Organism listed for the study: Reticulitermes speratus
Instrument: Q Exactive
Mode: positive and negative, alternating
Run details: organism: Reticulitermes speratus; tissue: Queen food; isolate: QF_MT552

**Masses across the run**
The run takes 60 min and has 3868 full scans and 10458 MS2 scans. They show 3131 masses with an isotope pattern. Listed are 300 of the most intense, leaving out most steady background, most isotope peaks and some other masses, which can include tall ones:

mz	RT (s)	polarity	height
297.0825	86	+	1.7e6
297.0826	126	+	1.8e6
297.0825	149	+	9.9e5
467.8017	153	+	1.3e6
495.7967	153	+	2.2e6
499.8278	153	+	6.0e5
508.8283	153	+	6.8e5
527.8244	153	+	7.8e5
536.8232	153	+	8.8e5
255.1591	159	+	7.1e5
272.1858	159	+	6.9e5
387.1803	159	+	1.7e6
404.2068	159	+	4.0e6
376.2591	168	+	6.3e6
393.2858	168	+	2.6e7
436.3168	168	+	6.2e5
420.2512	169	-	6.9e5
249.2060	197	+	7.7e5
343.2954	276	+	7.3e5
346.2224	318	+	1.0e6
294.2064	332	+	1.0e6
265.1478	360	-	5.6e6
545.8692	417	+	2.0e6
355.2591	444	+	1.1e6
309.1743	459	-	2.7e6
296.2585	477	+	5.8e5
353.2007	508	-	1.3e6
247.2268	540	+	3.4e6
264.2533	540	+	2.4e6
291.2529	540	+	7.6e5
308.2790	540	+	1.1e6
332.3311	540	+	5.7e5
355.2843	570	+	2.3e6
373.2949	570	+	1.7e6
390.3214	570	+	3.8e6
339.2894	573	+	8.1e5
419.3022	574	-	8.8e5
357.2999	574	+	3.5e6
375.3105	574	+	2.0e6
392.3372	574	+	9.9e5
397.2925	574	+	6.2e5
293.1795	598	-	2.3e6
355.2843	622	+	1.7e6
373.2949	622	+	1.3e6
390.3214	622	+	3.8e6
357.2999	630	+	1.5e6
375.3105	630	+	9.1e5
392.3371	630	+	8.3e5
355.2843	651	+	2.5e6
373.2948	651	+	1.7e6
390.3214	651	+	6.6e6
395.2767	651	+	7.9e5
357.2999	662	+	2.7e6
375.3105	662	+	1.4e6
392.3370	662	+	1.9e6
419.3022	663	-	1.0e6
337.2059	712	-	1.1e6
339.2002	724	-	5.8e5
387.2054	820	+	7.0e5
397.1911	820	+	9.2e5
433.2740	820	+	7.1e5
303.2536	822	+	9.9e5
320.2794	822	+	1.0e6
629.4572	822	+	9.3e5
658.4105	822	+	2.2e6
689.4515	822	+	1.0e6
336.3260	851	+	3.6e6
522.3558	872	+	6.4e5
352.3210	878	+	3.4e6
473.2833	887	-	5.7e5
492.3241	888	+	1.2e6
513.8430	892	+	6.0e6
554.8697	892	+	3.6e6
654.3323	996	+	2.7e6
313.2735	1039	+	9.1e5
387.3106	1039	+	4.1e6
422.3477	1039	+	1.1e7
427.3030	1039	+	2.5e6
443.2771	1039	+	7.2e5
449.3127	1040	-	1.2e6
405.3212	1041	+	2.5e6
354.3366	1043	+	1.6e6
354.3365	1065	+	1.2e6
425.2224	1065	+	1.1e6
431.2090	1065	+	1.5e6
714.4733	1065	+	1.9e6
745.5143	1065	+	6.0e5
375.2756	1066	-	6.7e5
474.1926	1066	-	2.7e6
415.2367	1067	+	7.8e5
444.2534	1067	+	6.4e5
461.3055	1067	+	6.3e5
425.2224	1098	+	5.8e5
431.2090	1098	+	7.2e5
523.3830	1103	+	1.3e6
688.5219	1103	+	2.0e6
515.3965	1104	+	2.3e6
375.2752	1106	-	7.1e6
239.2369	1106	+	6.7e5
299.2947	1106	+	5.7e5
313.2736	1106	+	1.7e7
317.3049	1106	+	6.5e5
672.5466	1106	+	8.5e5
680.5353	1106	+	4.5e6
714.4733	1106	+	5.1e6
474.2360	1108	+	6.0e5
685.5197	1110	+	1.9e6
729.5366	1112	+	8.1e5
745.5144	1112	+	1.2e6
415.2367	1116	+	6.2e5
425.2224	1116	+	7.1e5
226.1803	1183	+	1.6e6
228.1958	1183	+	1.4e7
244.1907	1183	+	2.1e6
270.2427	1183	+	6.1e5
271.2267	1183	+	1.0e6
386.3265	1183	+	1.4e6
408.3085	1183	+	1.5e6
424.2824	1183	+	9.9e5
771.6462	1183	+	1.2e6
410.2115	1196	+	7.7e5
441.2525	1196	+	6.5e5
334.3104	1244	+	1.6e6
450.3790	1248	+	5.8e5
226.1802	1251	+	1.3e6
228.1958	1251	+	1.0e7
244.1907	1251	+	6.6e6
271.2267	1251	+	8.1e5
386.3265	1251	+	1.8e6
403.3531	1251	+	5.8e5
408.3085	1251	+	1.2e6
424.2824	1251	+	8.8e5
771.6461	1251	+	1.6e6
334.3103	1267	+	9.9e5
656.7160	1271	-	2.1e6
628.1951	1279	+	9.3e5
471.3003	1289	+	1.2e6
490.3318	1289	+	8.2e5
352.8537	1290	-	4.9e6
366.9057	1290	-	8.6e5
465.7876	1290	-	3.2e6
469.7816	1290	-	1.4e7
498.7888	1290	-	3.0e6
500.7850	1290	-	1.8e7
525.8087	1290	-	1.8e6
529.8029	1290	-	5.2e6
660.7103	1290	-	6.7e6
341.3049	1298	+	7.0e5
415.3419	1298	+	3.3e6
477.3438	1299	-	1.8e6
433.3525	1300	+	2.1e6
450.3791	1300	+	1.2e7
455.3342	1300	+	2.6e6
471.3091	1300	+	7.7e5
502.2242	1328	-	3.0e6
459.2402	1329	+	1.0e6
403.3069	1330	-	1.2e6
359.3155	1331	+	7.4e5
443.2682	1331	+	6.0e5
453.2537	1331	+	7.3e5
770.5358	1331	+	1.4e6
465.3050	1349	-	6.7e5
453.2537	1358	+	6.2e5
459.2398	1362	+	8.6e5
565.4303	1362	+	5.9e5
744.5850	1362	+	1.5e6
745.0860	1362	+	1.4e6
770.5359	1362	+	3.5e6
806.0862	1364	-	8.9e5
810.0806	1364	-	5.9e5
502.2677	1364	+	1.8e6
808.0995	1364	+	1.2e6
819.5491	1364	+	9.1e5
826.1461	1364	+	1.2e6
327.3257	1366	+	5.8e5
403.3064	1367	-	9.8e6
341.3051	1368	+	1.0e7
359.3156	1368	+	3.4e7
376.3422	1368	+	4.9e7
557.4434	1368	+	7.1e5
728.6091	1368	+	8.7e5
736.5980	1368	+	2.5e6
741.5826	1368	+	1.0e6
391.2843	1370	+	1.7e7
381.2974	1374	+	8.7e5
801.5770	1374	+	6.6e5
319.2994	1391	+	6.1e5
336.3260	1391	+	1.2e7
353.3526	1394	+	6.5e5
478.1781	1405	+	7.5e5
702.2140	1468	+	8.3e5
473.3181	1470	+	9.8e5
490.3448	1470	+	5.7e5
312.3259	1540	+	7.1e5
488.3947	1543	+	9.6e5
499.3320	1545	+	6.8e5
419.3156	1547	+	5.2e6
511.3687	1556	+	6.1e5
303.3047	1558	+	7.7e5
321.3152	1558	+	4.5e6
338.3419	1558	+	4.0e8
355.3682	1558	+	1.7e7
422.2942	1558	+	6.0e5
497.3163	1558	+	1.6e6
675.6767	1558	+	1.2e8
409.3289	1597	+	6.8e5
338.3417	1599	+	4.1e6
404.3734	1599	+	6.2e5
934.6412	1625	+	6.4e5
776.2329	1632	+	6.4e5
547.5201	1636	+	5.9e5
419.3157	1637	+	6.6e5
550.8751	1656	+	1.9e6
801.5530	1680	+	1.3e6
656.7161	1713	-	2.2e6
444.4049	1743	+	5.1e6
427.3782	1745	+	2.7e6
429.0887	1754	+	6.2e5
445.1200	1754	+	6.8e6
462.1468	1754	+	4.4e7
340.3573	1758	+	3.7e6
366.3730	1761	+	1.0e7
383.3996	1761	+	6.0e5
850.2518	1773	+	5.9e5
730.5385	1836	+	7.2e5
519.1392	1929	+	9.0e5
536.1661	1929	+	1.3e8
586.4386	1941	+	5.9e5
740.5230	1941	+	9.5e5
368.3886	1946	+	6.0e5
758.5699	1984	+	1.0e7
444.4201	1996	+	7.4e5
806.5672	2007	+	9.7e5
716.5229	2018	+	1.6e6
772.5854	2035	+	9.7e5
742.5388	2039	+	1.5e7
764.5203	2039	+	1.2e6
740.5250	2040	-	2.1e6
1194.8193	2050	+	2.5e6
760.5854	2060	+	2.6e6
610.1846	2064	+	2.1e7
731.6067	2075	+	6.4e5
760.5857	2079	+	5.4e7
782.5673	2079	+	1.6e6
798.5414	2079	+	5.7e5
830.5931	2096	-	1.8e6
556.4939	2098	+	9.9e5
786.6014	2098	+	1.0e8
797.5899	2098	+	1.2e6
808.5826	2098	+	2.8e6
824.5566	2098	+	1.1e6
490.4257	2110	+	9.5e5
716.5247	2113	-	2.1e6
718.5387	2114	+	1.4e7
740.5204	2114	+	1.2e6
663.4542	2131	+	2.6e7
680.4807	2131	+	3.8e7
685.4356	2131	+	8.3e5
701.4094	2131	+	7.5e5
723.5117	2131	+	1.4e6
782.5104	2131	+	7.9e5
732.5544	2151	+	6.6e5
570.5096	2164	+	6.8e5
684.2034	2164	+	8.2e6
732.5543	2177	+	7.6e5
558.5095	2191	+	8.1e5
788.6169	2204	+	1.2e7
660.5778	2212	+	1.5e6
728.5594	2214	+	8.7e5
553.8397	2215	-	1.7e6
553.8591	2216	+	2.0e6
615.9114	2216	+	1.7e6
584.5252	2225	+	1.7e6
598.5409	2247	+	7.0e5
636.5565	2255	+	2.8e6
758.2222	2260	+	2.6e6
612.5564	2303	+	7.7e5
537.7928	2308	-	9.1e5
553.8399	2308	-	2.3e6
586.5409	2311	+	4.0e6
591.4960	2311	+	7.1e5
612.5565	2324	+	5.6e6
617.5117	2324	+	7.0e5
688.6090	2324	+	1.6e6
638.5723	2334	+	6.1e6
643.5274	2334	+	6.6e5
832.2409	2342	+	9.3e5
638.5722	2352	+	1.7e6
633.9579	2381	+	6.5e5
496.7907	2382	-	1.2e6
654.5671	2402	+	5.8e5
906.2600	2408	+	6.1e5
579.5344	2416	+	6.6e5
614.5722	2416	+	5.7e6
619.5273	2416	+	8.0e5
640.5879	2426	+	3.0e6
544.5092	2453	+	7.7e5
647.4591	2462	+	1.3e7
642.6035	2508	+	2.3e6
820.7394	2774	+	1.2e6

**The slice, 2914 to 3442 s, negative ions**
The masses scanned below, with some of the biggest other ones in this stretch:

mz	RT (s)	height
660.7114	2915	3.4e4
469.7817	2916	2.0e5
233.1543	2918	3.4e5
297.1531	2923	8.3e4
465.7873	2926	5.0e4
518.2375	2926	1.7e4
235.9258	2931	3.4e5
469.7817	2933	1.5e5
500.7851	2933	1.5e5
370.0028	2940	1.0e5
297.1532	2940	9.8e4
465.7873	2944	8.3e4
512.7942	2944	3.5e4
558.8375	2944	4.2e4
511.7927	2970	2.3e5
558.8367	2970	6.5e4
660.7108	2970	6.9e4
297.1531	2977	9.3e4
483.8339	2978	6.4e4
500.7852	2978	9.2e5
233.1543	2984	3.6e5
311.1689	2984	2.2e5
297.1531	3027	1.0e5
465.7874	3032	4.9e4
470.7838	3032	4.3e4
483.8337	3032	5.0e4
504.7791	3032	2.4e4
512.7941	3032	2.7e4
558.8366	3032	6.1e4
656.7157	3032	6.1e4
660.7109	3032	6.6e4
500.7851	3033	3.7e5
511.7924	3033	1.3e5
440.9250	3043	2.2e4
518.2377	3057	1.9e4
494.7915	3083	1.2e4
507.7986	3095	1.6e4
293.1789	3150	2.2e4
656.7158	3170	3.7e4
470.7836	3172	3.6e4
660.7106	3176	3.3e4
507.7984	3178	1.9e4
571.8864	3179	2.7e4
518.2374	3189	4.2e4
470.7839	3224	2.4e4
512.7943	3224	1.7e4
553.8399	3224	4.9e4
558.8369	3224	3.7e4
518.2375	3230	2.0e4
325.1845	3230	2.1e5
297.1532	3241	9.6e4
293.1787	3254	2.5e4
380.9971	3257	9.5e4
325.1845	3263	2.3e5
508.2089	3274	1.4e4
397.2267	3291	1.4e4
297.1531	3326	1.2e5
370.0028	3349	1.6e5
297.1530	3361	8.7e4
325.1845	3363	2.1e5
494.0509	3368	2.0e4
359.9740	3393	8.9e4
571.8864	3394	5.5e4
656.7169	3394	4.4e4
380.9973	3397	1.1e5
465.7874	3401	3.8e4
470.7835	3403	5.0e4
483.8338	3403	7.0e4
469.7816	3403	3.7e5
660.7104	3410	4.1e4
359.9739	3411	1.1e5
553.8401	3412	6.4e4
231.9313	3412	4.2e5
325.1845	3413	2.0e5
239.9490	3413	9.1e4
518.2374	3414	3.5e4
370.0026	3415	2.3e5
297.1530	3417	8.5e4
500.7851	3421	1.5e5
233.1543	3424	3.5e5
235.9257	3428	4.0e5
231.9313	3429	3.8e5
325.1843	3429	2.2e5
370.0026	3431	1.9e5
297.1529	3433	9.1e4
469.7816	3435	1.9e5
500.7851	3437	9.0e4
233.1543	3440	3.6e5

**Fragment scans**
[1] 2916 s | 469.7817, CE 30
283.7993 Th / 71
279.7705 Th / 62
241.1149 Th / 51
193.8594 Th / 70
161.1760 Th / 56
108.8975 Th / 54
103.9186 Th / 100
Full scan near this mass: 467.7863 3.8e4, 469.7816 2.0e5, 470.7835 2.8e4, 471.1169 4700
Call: Likely inorganic or metal-containing ion.

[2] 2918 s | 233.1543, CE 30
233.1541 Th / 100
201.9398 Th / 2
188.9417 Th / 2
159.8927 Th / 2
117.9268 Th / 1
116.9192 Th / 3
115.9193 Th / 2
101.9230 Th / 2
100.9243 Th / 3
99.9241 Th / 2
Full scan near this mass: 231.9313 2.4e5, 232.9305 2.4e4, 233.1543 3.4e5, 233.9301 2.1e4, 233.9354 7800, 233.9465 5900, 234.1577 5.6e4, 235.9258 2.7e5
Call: Likely inorganic or metal-containing ion.

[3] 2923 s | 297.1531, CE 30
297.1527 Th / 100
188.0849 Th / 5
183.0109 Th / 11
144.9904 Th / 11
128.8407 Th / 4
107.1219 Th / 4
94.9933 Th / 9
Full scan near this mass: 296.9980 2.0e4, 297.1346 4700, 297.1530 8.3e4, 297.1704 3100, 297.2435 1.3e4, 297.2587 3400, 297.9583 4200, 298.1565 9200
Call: The ion is C16H25O3S-.

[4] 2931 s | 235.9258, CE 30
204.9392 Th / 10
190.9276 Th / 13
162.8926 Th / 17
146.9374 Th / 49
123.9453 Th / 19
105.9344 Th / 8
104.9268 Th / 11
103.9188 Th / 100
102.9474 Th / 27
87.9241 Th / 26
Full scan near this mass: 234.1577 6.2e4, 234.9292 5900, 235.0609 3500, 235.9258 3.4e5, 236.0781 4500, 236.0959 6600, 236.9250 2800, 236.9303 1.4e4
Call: Likely inorganic or metal-containing ion.

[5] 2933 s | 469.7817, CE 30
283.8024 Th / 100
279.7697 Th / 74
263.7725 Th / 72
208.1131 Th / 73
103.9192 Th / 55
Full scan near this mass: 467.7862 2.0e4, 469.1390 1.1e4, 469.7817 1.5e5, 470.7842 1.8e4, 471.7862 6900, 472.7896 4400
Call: Likely inorganic or metal-containing ion.

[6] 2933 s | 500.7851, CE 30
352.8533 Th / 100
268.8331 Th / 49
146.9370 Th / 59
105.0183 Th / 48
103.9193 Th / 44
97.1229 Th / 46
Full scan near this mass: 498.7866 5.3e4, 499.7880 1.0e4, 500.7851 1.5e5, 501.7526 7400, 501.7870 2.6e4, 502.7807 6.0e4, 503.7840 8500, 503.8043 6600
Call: Likely inorganic or metal-containing ion.

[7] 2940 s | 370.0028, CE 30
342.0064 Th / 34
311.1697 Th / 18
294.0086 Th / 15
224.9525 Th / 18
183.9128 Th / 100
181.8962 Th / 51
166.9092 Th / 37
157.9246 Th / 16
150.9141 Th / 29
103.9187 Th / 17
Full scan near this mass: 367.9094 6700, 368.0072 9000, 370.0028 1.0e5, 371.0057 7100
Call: Likely inorganic or metal-containing ion.

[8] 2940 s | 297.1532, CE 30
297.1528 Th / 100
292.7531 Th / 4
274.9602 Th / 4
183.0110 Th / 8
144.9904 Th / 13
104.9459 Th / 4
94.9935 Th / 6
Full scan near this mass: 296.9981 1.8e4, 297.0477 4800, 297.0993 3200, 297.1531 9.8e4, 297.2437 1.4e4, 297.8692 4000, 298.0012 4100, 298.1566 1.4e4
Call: The ion is C16H25O3S-.

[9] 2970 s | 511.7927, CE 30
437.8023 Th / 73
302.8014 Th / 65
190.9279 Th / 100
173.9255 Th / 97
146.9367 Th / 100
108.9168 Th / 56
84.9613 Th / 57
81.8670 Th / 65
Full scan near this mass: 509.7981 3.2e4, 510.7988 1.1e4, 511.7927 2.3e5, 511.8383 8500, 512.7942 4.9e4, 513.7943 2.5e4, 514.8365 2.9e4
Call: Likely inorganic or metal-containing ion.

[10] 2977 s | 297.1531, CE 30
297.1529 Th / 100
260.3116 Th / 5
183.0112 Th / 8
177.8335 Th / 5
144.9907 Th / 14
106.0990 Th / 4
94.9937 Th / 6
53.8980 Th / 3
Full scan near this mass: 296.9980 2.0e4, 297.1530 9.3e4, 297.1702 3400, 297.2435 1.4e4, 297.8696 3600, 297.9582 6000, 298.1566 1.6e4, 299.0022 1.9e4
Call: Likely formula C16H26O3S ([M-H]-, ion C16H25O3S-).

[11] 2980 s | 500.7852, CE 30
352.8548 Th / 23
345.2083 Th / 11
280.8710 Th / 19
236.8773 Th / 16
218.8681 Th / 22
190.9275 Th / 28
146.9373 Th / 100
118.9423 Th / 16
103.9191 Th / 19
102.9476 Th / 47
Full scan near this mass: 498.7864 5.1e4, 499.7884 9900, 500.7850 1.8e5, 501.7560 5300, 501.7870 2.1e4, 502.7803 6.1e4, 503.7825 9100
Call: Likely inorganic or metal-containing ion.

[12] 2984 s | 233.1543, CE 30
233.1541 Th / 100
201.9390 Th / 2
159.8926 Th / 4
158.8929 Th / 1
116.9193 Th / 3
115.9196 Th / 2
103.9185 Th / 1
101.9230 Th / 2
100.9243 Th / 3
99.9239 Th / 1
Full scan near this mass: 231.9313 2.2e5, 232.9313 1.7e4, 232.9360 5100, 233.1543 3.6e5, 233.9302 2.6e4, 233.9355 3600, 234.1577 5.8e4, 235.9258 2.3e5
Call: Likely inorganic or metal-containing ion.

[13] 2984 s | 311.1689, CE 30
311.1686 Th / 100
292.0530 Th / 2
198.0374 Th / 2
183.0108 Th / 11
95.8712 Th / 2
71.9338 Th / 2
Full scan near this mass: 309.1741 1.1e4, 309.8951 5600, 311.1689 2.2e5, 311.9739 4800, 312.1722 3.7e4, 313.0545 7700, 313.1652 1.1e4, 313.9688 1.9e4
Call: Tentative composition C17H27O3S-.

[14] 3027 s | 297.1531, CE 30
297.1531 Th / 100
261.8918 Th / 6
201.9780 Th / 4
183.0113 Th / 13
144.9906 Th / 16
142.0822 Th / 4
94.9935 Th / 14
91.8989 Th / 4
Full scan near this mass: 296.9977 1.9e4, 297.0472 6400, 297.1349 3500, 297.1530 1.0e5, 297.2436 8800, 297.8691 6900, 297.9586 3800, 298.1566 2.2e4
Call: Tentative composition C16H25O3S-.

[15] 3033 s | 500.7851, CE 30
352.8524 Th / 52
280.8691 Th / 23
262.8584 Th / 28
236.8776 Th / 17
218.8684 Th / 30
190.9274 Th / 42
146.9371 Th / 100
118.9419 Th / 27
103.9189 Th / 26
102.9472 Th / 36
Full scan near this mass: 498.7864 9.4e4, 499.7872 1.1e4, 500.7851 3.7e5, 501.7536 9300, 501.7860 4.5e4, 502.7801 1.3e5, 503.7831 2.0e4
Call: Likely inorganic or metal-containing ion.

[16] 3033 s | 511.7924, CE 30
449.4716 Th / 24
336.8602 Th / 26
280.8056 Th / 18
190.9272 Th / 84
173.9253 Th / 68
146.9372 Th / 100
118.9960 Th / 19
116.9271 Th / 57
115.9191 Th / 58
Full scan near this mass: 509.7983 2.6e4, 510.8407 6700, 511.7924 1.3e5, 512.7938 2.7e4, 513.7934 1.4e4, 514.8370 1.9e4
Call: Likely inorganic or metal-containing ion.

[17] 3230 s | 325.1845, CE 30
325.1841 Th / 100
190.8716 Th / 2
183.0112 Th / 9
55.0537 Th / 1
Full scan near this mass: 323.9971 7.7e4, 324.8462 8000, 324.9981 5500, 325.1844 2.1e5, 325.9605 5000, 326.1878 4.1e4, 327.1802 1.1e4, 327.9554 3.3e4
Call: Tentative composition C18H29O3S-.

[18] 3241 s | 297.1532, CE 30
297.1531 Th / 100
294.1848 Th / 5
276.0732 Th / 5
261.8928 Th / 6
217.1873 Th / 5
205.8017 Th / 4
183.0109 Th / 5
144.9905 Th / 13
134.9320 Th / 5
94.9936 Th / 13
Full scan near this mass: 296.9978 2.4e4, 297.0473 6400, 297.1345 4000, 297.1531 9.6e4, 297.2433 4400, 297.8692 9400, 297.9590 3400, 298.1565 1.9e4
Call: Tentative composition C16H25O3S-.

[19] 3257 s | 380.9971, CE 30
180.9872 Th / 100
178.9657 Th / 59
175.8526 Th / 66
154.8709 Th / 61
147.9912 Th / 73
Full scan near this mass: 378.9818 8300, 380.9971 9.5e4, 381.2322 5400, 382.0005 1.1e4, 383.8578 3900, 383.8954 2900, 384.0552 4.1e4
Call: Likely inorganic or metal-containing ion.

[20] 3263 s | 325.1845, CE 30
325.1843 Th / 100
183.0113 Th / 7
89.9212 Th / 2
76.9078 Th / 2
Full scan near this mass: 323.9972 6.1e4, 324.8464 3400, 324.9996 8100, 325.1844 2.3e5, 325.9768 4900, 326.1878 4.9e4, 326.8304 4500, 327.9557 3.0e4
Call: Tentative composition C18H29O3S-.

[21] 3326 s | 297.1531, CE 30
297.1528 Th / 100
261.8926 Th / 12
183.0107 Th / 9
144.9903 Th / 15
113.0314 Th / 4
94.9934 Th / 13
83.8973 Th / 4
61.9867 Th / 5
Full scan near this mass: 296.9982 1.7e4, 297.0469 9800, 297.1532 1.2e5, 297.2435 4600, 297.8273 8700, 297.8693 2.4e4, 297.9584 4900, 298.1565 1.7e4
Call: Tentative composition C16H25O3S-.

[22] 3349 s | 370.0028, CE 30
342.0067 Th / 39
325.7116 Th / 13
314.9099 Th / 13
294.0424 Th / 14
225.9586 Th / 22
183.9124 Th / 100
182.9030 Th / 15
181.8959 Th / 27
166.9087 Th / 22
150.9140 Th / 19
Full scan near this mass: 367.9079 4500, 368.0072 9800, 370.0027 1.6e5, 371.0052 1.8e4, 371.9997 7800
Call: Likely inorganic or metal-containing ion.

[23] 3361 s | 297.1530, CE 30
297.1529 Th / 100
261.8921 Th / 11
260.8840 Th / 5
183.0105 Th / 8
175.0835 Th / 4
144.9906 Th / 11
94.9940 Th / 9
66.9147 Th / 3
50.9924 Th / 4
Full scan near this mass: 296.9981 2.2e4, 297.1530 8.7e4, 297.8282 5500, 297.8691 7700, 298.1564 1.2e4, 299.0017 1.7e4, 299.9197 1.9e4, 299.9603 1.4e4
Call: Tentative composition C16H25O3S-.

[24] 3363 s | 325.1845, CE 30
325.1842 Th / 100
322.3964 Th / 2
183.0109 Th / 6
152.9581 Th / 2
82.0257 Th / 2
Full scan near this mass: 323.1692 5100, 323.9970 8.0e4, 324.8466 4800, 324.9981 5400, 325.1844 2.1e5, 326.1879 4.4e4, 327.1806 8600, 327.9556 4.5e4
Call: Tentative composition C18H29O3S-.

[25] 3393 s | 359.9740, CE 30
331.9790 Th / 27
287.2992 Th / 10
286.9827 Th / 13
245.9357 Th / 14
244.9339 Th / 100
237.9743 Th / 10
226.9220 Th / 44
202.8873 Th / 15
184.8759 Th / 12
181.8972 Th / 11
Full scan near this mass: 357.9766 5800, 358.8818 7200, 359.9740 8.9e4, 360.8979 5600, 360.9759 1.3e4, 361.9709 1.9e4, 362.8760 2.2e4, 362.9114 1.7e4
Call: Likely inorganic or metal-containing ion.

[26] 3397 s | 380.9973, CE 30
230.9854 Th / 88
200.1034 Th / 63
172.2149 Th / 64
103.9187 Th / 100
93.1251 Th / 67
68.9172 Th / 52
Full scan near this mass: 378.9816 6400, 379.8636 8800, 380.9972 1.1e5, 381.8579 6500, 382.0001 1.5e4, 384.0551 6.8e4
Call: Likely inorganic or metal-containing ion. This scan alone may not settle the call.

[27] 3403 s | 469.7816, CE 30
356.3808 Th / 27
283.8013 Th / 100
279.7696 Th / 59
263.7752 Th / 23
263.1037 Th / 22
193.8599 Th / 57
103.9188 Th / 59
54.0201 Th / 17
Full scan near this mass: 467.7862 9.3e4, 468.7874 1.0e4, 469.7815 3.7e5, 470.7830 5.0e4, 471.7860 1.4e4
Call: Likely inorganic or metal-containing ion.

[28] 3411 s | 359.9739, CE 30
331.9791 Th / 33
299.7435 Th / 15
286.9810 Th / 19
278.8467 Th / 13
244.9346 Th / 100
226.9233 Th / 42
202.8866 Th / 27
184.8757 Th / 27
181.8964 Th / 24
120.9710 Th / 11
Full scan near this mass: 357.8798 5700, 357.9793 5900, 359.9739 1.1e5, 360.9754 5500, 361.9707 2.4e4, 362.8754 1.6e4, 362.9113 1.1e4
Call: Likely inorganic or metal-containing ion.

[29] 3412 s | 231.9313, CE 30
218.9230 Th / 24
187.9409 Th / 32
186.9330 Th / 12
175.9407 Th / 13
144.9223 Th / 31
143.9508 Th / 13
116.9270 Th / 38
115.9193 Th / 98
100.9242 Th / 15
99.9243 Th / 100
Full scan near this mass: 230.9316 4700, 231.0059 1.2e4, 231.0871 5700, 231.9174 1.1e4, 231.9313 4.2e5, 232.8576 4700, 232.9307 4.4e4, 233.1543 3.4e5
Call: Likely inorganic or metal-containing ion.

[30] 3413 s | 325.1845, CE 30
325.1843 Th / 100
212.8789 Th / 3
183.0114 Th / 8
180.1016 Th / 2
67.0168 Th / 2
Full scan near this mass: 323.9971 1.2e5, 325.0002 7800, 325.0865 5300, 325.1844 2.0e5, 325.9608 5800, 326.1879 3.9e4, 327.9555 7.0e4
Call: Tentative composition C18H29O3S-.

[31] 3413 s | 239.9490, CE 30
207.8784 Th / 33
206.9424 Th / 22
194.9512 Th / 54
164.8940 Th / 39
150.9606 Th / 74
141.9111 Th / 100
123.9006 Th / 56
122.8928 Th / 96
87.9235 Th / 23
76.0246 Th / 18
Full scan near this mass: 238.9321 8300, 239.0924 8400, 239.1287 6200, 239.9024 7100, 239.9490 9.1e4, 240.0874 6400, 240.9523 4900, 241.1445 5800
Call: Likely inorganic or metal-containing ion.

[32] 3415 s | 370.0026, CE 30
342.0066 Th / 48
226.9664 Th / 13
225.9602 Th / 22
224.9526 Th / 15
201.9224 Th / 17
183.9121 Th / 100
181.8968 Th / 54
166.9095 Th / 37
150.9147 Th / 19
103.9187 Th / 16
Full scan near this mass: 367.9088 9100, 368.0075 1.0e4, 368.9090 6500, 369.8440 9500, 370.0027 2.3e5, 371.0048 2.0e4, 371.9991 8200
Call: Likely inorganic or metal-containing ion.

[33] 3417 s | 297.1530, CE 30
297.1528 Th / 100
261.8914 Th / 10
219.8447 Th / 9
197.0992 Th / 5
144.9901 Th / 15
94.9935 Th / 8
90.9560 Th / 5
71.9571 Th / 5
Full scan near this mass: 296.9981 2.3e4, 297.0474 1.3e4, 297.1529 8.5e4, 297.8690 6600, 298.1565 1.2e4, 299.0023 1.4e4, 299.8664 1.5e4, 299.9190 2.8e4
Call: Tentative composition C16H25O3S-.

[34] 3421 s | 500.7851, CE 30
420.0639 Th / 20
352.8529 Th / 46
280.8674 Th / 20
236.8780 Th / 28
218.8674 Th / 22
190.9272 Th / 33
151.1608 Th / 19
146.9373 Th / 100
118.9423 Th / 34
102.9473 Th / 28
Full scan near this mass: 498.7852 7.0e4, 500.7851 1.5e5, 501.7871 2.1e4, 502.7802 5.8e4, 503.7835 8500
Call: Likely inorganic or metal-containing ion.

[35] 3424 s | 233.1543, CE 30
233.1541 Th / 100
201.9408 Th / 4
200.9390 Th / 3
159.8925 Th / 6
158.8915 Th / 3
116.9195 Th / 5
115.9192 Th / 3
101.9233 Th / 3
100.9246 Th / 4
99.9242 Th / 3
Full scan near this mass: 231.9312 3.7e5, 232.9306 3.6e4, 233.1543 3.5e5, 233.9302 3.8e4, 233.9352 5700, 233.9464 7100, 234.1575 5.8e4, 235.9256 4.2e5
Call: Likely inorganic or metal-containing ion.

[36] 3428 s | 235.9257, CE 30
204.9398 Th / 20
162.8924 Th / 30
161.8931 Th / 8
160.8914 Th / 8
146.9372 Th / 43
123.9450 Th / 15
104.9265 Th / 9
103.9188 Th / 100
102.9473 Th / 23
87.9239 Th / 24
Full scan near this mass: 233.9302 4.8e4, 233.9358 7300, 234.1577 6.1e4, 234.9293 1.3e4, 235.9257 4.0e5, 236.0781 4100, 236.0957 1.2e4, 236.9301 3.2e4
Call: Likely inorganic or metal-containing ion.

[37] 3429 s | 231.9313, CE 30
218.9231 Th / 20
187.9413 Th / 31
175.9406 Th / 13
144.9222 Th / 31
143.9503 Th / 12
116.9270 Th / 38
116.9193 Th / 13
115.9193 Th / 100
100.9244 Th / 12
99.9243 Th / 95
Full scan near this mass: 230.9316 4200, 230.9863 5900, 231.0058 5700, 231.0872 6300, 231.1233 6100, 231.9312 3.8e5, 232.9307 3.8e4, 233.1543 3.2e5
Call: Likely inorganic or metal-containing ion.

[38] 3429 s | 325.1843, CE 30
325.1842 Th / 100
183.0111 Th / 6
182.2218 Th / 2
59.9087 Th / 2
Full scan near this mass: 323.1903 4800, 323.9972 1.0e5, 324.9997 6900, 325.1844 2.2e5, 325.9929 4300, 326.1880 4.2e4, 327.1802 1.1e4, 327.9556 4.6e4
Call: Tentative composition C18H29O3S-.

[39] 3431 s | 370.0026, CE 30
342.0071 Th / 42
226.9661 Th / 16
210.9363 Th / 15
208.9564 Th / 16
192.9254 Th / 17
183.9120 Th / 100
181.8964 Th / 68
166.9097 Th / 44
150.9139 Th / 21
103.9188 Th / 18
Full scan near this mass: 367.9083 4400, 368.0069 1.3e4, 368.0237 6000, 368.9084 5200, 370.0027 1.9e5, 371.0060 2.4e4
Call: Likely inorganic or metal-containing ion.

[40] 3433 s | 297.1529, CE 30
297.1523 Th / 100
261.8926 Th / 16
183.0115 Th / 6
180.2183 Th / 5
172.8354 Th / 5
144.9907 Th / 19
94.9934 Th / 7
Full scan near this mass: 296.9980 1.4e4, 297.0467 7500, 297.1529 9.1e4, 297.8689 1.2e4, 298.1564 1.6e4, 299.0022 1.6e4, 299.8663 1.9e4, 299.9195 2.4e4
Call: Tentative composition C16H25O3S-.

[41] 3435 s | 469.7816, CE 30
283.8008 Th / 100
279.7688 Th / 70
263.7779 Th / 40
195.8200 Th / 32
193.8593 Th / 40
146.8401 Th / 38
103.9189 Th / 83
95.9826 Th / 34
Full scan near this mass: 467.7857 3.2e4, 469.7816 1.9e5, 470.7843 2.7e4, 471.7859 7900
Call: Likely inorganic or metal-containing ion.

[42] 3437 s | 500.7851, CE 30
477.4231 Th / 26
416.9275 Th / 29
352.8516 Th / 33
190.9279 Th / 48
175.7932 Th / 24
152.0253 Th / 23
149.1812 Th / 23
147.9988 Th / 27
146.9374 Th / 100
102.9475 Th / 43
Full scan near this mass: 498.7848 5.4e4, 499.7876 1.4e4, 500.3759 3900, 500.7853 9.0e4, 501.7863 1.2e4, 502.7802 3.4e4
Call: Likely inorganic or metal-containing ion.

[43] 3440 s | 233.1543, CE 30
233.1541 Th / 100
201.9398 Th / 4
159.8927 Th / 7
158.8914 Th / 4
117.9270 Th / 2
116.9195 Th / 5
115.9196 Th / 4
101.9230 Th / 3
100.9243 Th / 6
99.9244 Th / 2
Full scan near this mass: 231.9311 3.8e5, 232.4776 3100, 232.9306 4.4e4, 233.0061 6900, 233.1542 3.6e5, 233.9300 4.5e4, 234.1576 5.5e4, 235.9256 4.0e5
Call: Likely inorganic or metal-containing ion.

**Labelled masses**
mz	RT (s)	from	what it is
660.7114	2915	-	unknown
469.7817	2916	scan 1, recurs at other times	probably an inorganic or metal-containing ion (perhaps background, or a peak's tail)
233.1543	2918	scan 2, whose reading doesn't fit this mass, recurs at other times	unknown (perhaps background, or a peak's tail)
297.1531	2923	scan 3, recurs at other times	probably C16H25O3S- (perhaps background, or a peak's tail)
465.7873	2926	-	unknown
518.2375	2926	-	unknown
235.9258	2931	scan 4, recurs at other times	probably an inorganic or metal-containing ion (perhaps background, or a peak's tail)
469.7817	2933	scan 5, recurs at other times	probably an inorganic or metal-containing ion (perhaps background, or a peak's tail)
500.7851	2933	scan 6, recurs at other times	probably an inorganic or metal-containing ion (perhaps background, or a peak's tail)
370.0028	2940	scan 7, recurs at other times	probably an inorganic or metal-containing ion (perhaps background, or a peak's tail)
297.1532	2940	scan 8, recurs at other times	probably C16H25O3S- (perhaps background, or a peak's tail)
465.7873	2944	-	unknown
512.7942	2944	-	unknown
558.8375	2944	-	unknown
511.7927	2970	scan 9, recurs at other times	probably an inorganic or metal-containing ion (perhaps background, or a peak's tail)
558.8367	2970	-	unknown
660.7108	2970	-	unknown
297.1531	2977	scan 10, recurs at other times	probably C16H26O3S [M-H]- (perhaps background, or a peak's tail)
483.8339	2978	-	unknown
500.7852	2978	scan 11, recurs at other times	probably an inorganic or metal-containing ion (perhaps background, or a peak's tail)
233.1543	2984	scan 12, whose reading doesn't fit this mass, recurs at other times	unknown (perhaps background, or a peak's tail)
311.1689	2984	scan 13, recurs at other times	tentatively C17H27O3S- (perhaps background, or a peak's tail)
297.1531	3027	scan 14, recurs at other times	tentatively C16H25O3S- (perhaps background, or a peak's tail)
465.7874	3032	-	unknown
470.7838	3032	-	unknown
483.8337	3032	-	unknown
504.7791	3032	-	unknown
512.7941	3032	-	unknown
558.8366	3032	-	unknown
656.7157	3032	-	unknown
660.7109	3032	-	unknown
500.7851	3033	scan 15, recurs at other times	probably an inorganic or metal-containing ion (perhaps background, or a peak's tail)
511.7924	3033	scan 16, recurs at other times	probably an inorganic or metal-containing ion (perhaps background, or a peak's tail)
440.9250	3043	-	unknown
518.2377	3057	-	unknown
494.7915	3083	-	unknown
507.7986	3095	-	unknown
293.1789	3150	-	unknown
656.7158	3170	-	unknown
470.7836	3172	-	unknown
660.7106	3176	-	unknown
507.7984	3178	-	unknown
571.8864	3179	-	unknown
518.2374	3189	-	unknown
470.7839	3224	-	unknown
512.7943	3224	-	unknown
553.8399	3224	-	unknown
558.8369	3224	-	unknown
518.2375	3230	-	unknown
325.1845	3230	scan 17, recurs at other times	tentatively C18H29O3S- (perhaps background, or a peak's tail)
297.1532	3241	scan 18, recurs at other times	tentatively C16H25O3S- (perhaps background, or a peak's tail)
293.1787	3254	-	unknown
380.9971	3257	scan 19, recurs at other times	probably an inorganic or metal-containing ion (perhaps background, or a peak's tail)
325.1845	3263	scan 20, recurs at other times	tentatively C18H29O3S- (perhaps background, or a peak's tail)
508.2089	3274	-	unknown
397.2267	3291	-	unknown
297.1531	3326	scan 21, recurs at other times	tentatively C16H25O3S- (perhaps background, or a peak's tail)
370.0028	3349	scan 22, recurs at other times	probably an inorganic or metal-containing ion (perhaps background, or a peak's tail)
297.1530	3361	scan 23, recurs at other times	tentatively C16H25O3S- (perhaps background, or a peak's tail)
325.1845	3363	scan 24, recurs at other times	tentatively C18H29O3S- (perhaps background, or a peak's tail)
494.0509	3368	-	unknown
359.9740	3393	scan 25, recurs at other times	probably an inorganic or metal-containing ion (perhaps background, or a peak's tail)
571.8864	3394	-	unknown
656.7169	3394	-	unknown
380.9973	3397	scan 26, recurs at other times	probably an inorganic or metal-containing ion (perhaps background, or a peak's tail)
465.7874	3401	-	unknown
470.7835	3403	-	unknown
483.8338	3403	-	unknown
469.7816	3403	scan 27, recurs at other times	probably an inorganic or metal-containing ion (perhaps background, or a peak's tail)
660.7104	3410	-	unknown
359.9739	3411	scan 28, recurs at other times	probably an inorganic or metal-containing ion (perhaps background, or a peak's tail)
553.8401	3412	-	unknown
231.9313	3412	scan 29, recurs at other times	probably an inorganic or metal-containing ion (perhaps background, or a peak's tail)
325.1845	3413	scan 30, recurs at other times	tentatively C18H29O3S- (perhaps background, or a peak's tail)
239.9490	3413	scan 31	probably an inorganic or metal-containing ion
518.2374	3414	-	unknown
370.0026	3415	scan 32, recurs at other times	probably an inorganic or metal-containing ion (perhaps background, or a peak's tail)
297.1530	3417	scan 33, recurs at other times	tentatively C16H25O3S- (perhaps background, or a peak's tail)
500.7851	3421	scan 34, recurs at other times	probably an inorganic or metal-containing ion (perhaps background, or a peak's tail)
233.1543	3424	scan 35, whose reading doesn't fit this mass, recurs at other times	unknown (perhaps background, or a peak's tail)
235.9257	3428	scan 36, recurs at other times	probably an inorganic or metal-containing ion (perhaps background, or a peak's tail)
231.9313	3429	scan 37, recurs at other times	probably an inorganic or metal-containing ion (perhaps background, or a peak's tail)
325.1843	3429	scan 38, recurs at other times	tentatively C18H29O3S- (perhaps background, or a peak's tail)
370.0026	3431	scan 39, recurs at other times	probably an inorganic or metal-containing ion (perhaps background, or a peak's tail)
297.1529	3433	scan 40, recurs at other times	tentatively C16H25O3S- (perhaps background, or a peak's tail)
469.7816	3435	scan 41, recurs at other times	probably an inorganic or metal-containing ion (perhaps background, or a peak's tail)
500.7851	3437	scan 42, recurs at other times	probably an inorganic or metal-containing ion (perhaps background, or a peak's tail)
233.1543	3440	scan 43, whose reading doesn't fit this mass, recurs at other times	unknown (perhaps background, or a peak's tail)